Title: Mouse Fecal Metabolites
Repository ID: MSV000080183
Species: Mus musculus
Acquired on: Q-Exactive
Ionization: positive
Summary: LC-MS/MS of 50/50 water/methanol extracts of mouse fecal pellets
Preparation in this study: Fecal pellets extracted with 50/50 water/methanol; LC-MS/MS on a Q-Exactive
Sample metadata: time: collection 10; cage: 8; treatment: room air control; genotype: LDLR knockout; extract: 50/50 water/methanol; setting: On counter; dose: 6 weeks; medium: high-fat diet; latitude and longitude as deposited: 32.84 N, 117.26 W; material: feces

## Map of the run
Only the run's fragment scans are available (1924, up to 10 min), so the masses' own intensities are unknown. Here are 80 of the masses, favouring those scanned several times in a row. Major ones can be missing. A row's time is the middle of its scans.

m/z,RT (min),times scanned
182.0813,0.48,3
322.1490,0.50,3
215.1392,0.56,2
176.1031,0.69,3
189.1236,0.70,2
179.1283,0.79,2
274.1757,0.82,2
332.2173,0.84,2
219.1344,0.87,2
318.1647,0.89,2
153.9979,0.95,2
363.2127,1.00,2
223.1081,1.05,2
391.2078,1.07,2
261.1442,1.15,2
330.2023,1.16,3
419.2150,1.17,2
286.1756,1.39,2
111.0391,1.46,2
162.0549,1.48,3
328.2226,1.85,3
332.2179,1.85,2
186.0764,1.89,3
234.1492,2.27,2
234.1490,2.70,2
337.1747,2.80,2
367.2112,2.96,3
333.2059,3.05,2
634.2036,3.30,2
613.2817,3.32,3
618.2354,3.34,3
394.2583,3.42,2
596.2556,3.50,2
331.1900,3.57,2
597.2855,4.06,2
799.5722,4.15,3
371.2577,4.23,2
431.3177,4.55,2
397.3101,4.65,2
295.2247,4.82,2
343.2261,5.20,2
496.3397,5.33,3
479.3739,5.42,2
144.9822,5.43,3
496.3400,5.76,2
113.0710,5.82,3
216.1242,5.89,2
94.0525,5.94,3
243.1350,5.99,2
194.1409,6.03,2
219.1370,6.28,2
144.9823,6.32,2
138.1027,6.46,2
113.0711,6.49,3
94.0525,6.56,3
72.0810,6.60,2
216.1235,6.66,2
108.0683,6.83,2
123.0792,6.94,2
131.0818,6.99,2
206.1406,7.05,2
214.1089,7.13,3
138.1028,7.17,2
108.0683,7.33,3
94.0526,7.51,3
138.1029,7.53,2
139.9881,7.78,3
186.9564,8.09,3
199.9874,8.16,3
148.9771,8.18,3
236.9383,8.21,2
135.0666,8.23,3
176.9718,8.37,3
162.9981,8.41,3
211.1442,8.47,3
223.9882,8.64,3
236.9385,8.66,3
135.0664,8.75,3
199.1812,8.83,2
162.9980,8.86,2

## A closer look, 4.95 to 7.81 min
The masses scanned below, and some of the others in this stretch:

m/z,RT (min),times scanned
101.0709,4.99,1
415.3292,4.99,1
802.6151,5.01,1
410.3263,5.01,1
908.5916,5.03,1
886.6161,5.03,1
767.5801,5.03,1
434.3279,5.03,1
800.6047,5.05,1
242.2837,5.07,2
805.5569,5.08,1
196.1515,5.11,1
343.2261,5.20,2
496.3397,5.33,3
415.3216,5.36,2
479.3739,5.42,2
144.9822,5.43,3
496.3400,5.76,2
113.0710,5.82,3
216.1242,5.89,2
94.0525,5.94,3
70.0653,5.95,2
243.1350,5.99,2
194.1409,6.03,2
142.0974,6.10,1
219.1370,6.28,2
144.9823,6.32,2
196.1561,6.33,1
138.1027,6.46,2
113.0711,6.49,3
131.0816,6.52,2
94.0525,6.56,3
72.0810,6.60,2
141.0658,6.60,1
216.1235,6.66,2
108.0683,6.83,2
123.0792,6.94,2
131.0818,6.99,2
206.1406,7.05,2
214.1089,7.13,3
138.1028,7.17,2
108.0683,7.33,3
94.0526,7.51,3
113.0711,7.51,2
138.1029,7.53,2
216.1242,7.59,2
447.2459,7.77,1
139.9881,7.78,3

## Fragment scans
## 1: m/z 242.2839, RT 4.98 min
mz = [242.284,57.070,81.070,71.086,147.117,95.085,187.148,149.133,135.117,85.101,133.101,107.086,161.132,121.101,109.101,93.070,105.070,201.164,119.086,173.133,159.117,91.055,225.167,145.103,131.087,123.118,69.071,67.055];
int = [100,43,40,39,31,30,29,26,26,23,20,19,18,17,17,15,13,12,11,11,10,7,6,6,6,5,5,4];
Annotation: Composition C16H36N+; not identified further. A better scan would help confirm this.

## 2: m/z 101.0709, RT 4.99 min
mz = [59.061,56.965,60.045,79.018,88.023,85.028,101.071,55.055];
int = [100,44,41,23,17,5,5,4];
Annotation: Ion formula probably C4H9N2O+. A better scan would help confirm this.
Fragment ions:
- m/z 59.061 C2H7N2+
- m/z 60.045 C2H6NO+
- m/z 101.071 precursor

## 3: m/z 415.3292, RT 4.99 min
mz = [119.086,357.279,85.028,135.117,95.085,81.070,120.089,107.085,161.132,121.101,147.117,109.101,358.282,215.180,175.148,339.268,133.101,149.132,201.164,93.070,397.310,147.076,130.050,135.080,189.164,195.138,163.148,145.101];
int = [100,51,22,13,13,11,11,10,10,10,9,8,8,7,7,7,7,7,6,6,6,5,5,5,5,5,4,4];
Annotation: By mass alone: 161.132 C12H17+, 149.132 C11H17+, 147.117 C11H15+, 135.117 C10H15+, 133.101 C10H13+, 121.101 C9H13+, 119.086 C9H11+, 109.101 C8H13+, 107.085 C8H11+, 95.085 C7H11+, 93.070 C7H9+, 85.028 C4H5O2+, 81.070 C6H9+. Ranked ion formulas (unconfirmed): C26H43N2O2+, score 0.14.

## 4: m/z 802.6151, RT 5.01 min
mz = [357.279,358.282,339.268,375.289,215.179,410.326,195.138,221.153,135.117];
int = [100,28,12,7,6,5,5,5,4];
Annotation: Ion formula probably C48H84NO8+. This ion alone may not settle the call.
Fragment ions:
- m/z 135.117 C10H15+
- m/z 195.138 C12H19O2+
- m/z 215.179 C16H23+
- m/z 221.153 C14H21O2+
- m/z 339.268 C24H35O+
- m/z 357.279 C24H37O2+
- m/z 375.289 C24H39O3+
- m/z 410.326 C24H44NO4+

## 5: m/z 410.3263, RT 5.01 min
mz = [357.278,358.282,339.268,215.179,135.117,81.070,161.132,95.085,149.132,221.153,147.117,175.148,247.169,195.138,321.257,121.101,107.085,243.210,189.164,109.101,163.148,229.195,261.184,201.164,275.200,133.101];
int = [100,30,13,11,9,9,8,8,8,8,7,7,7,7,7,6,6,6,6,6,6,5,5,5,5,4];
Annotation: [M+NH4]+, C24H40O4, CC(CCC(=O)O)C1CCC2C3CCC4CC(O)CCC4(C)C3CC(O)C12C, Deoxycholic acid [level 2] The isomer ChenoDeoxyCholic acid (CC(CCC(=O)O)C1CCC2C3C(O)CC4CC(O)CCC4(C)C3CCC12C) fits about as well. Class: Lipids and lipid-like molecules / Steroids and steroid derivatives.
Fragment ions:
- m/z 81.070 C6H9+
- m/z 95.085 C7H11+
- m/z 107.085 C8H11+
- m/z 109.101 C8H13+
- m/z 121.101 C9H13+
- m/z 133.101 C10H13+
- m/z 135.117 C10H15+
- m/z 147.117 C11H15+
- m/z 149.132 C11H17+
- m/z 161.132 C12H17+
- m/z 163.148 C12H19+
- m/z 175.148 C13H19+
- m/z 189.164 C14H21+
- m/z 195.138 C12H19O2+
- m/z 201.164 C15H21+
- m/z 215.179 C16H23+
- m/z 221.153 C14H21O2+
- m/z 321.257 C24H33+
- m/z 339.268 C24H35O+
- m/z 357.278 C24H37O2+

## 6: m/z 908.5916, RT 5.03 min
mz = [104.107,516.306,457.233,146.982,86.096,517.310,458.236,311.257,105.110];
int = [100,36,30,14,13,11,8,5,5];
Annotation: Ion formula probably C52H82N3O10+. This ion alone may not settle the call.
Fragment ions:
- m/z 86.096 C5H12N+
- m/z 104.107 C5H14NO+
- m/z 311.257 C19H35O3+
- m/z 457.233 C25H33N2O6+
- m/z 516.306 C28H42N3O6+

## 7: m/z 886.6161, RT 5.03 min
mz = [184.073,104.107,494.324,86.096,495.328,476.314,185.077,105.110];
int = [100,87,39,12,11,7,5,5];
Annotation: By mass alone: 104.107 C5H14NO+, 86.096 C5H12N+.

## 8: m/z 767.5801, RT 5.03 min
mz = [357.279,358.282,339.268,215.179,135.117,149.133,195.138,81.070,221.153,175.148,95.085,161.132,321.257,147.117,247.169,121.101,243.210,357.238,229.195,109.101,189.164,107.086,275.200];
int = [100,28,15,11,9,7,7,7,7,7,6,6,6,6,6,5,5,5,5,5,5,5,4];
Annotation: C48H79O7+; most likely C48H78O7 as [M+H]+. No structure assigned. Class: Steroids and steroid derivatives.
Possible structures for C48H78O7 [M+H]+ (probability):
- CC(CCC(=O)OC1CCC2(C)C(C1)CC(O)C1C2CCC2(C)C(C(C)CCC(=O)O)CCC12)C1CCC2C3C(O)CC4CC(O)CCC4(C)C3CCC12C, p=12%
- CC(CCC(=O)OC1CCC2(C)C(CCC3C2CC(O)C2(C)C(C(C)CCC(=O)O)CCC32)C1)C1CCC2C3CCC4CC(O)CCC4(C)C3CC(O)C12C, p=8%
- CC(CCC(=O)O)C1CCC2C3C(O)CC4CC(OC(=O)CCC(C)C5CCC6C7CCC8CC(O)CCC8(C)C7CC(O)C56C)CCC4(C)C3CCC12C, p=3%
- CC(CCC(=O)OC1CCC2(C)C(C1)CC(O)C1C2CCC2(C)C(C(C)CCC(=O)O)CCC12)C1CCC2C3CC(O)C4CC(O)CCC4(C)C3CCC12C, p=3%
- CC(CCC(=O)OC1CC2CC(O)CCC2(C)C2CCC3(C)C(C(C)CCC(=O)O)CCC3C12)C1CCC2C3C(O)CC4CC(O)CCC4(C)C3CCC12C, p=3%
- something else, p=71%
Fragment ions:
- m/z 81.070 C6H9+
- m/z 95.085 C7H11+
- m/z 107.086 C8H11+
- m/z 109.101 C8H13+
- m/z 121.101 C9H13+
- m/z 135.117 C10H15+
- m/z 147.117 C11H15+
- m/z 149.133 C11H17+
- m/z 161.132 C12H17+
- m/z 175.148 C13H19+
- m/z 189.164 C14H21+
- m/z 195.138 C12H19O2+
- m/z 215.179 C16H23+
- m/z 221.153 C14H21O2+
- m/z 229.195 C17H25+
- m/z 243.210 C18H27+
- m/z 247.169 C16H23O2+
- m/z 275.200 C18H27O2+
- m/z 321.257 C24H33+
- m/z 339.268 C24H35O+
- m/z 357.279 C24H37O2+

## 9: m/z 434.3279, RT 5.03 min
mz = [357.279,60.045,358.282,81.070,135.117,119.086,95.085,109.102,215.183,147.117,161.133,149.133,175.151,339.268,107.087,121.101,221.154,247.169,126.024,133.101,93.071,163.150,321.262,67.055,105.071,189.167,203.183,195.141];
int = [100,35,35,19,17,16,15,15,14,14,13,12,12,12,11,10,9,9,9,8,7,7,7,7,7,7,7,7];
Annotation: Ion formula probably C26H44NO4+.
Possible structures (probability):
- CC(=O)OC1CCC2(C)C(=CCC3C2CCC2(C)C(C(C)CCC(=O)O)CCC32)C1 as [M+NH4]+, p=10%
- CC(=O)NC1CC2CC(O)CCC2(C)C2CCC3(C)C(C(C)CCC(=O)O)CCC3C12 as [M+H]+, p=4%
- something else, p=86%
Fragment ions:
- m/z 60.045 C2H6NO+
- m/z 67.055 C5H7+
- m/z 81.070 C6H9+
- m/z 93.071 C7H9+
- m/z 95.085 C7H11+
- m/z 105.071 C8H9+
- m/z 107.087 C8H11+
- m/z 109.102 C8H13+
- m/z 119.086 C9H11+
- m/z 121.101 C9H13+
- m/z 133.101 C10H13+
- m/z 135.117 C10H15+
- m/z 147.117 C11H15+
- m/z 149.133 C11H17+
- m/z 161.133 C12H17+
- m/z 221.154 C14H21O2+
- m/z 247.169 C16H23O2+
- m/z 339.268 C24H35O+
- m/z 357.279 C24H37O2+

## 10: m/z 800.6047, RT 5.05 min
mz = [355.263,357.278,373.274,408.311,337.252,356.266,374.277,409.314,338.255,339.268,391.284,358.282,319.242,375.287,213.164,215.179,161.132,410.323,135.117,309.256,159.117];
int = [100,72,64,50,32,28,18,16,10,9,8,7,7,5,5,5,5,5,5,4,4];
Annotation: Ion formula probably C48H82NO8+. This ion alone may not settle the call.
Fragment ions:
- m/z 135.117 C10H15+
- m/z 159.117 C12H15+
- m/z 161.132 C12H17+
- m/z 213.164 C16H21+
- m/z 215.179 C16H23+
- m/z 309.256 C23H33+
- m/z 319.242 C24H31+
- m/z 337.252 C24H33O+
- m/z 339.268 C24H35O+
- m/z 355.263 C24H35O2+
- m/z 357.278 C24H37O2+
- m/z 373.274 C24H37O3+
- m/z 375.287 C24H39O3+
- m/z 391.284 C24H39O4+
- m/z 408.311 C24H42NO4+

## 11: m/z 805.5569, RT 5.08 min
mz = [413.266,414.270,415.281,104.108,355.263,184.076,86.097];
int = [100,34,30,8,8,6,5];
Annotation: Tentatively CC(CCC(=O)O)C1CCC2C3C(O)CC4CC(OC(=O)CCC(C)C5CCC6C7C(O)CC8CC(O)CCC8(C)C7CC(O)C56C)CCC4(C)C3CCC12C or a related isomer (C48H78O8, [M+Na]+). This ion alone may not settle the call.
Fragment ions:
- m/z 415.281 C24H40NaO4+

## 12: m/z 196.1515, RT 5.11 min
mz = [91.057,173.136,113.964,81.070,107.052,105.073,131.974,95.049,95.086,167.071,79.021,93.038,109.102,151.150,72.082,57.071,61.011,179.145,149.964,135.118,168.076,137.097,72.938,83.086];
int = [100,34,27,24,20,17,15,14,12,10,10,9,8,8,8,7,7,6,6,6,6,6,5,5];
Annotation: No confident match or formula.

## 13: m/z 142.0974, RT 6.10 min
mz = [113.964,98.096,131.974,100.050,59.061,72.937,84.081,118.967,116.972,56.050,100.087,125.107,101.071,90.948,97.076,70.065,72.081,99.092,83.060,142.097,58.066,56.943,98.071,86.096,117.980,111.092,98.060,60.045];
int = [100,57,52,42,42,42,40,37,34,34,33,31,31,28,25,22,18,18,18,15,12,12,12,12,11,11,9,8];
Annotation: Composition C6H12N3O+; not identified further.

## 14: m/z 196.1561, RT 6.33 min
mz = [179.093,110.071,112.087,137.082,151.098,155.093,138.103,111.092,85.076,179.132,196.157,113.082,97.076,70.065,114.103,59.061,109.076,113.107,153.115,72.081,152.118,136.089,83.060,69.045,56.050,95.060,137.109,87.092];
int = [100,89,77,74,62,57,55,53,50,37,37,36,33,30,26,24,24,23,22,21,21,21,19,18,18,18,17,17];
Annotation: Ion formula probably C9H18N5+.
Fragment ions:
- m/z 56.050 C3H6N+
- m/z 59.061 C2H7N2+
- m/z 69.045 C3H5N2+
- m/z 70.065 C4H8N+
- m/z 72.081 C4H10N+
- m/z 83.060 C4H7N2+
- m/z 85.076 C4H9N2+
- m/z 87.092 C4H11N2+
- m/z 95.060 C5H7N2+
- m/z 97.076 C5H9N2+
- m/z 109.076 C6H9N2+
- m/z 110.071 C5H8N3+
- m/z 111.092 C6H11N2+
- m/z 112.087 C5H10N3+
- m/z 113.082 C4H9N4+
- m/z 113.107 C6H13N2+
- m/z 114.103 C5H12N3+
- m/z 137.082 C6H9N4+
- m/z 138.103 C7H12N3+
- m/z 151.098 C7H11N4+
- m/z 152.118 C8H14N3+
- m/z 196.157 precursor

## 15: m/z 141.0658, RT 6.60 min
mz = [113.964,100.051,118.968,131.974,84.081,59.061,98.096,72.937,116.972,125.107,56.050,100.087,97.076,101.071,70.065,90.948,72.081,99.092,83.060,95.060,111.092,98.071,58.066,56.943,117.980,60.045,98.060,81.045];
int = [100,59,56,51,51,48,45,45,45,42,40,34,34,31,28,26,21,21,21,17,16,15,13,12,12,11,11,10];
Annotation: Ion formula probably C6H9N2O2+. A better scan would help confirm this. Some main peaks are unassigned, so the spectrum may be mixed.

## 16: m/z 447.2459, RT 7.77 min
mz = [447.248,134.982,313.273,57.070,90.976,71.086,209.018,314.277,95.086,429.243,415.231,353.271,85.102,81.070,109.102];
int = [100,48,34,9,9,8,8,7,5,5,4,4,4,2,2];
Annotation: Tentatively CCCCCCCCCCCCCCCC(=O)OCC(O)COP(=O)(O)OC or a related isomer (C20H41O7P, [M+Na]+). Class: Glycerophospholipids.
Fragment ions:
- m/z 57.070 C4H9+
- m/z 71.086 C5H11+
- m/z 81.070 C6H9+
- m/z 85.102 C6H13+
- m/z 95.086 C7H11+
- m/z 109.102 C8H13+
- m/z 134.982 CH5NaO4P+
- m/z 209.018 C4H11NaO6P+
- m/z 313.273 C19H37O3+
- m/z 447.248 precursor

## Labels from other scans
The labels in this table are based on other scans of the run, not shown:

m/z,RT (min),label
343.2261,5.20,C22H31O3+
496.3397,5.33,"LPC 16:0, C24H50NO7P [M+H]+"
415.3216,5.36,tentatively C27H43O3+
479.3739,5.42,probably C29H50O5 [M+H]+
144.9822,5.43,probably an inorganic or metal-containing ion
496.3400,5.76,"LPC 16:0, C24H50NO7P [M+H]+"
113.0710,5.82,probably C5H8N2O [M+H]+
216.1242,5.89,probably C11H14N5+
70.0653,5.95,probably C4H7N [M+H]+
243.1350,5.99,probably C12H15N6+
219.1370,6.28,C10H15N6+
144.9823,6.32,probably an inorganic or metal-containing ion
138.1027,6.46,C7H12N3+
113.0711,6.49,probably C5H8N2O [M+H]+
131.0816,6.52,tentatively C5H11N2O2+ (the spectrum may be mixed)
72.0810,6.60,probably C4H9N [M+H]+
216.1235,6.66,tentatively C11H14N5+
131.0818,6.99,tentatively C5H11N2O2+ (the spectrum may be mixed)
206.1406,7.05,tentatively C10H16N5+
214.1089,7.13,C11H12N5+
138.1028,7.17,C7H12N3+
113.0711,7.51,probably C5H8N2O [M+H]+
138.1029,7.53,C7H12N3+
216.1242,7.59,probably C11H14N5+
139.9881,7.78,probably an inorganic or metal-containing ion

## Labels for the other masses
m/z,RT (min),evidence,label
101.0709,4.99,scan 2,tentatively C4H9N2O+
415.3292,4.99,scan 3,unassigned
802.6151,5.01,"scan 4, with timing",probably [2M+NH4]+ of the molecule that gives 410.3263 (putatively Deoxycholic acid or an isomer)
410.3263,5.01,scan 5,"putatively Deoxycholic acid or an isomer, C24H40O4 [M+NH4]+"
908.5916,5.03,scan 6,tentatively C52H82N3O10+
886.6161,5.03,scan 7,unassigned
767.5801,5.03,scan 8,probably C48H78O7 [M+H]+
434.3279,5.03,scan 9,tentatively C26H44NO4+
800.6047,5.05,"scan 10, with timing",probably [M+NH4]+ of the molecule that gives 805.5569 (C48H78O8)
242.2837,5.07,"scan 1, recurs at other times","probably C16H36N+ (perhaps background, or a peak's tail)"
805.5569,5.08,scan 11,"tentatively CC(CCC(=O)O)C1CCC2C3C(O)CC4CC(OC(=O)CCC(C)C5CCC6C7C(O)CC8CC(O)CCC8(C)C7CC(O)C56C)CCC4(C)C3CCC12C or an isomer, C48H78O8 [M+Na]+"
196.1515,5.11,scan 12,unassigned
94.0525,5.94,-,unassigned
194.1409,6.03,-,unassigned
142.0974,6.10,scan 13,probably C6H12N3O+
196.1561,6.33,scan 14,tentatively C9H18N5+
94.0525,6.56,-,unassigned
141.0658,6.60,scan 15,tentatively C6H9N2O2+ (the spectrum may be mixed)
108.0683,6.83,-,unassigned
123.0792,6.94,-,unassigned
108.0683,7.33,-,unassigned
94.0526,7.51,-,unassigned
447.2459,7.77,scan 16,"tentatively CCCCCCCCCCCCCCCC(=O)OCC(O)COP(=O)(O)OC or an isomer, C20H41O7P [M+Na]+"

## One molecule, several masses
- At 5.01 min, 2 masses probably come from one molecule, putatively Deoxycholic acid or an isomer (C24H40O4): 410.3263 [M+NH4]+ and 802.6151 [2M+NH4]+.
- At 5.08 min, 2 masses probably come from one molecule, tentatively CC(CCC(=O)O)C1CCC2C3C(O)CC4CC(OC(=O)CCC(C)C5CCC6C7C(O)CC8CC(O)CCC8(C)C7CC(O)C56C)CCC4(C)C3CCC12C or an isomer (C48H78O8): 805.5569 [M+Na]+ and 800.6047 [M+NH4]+.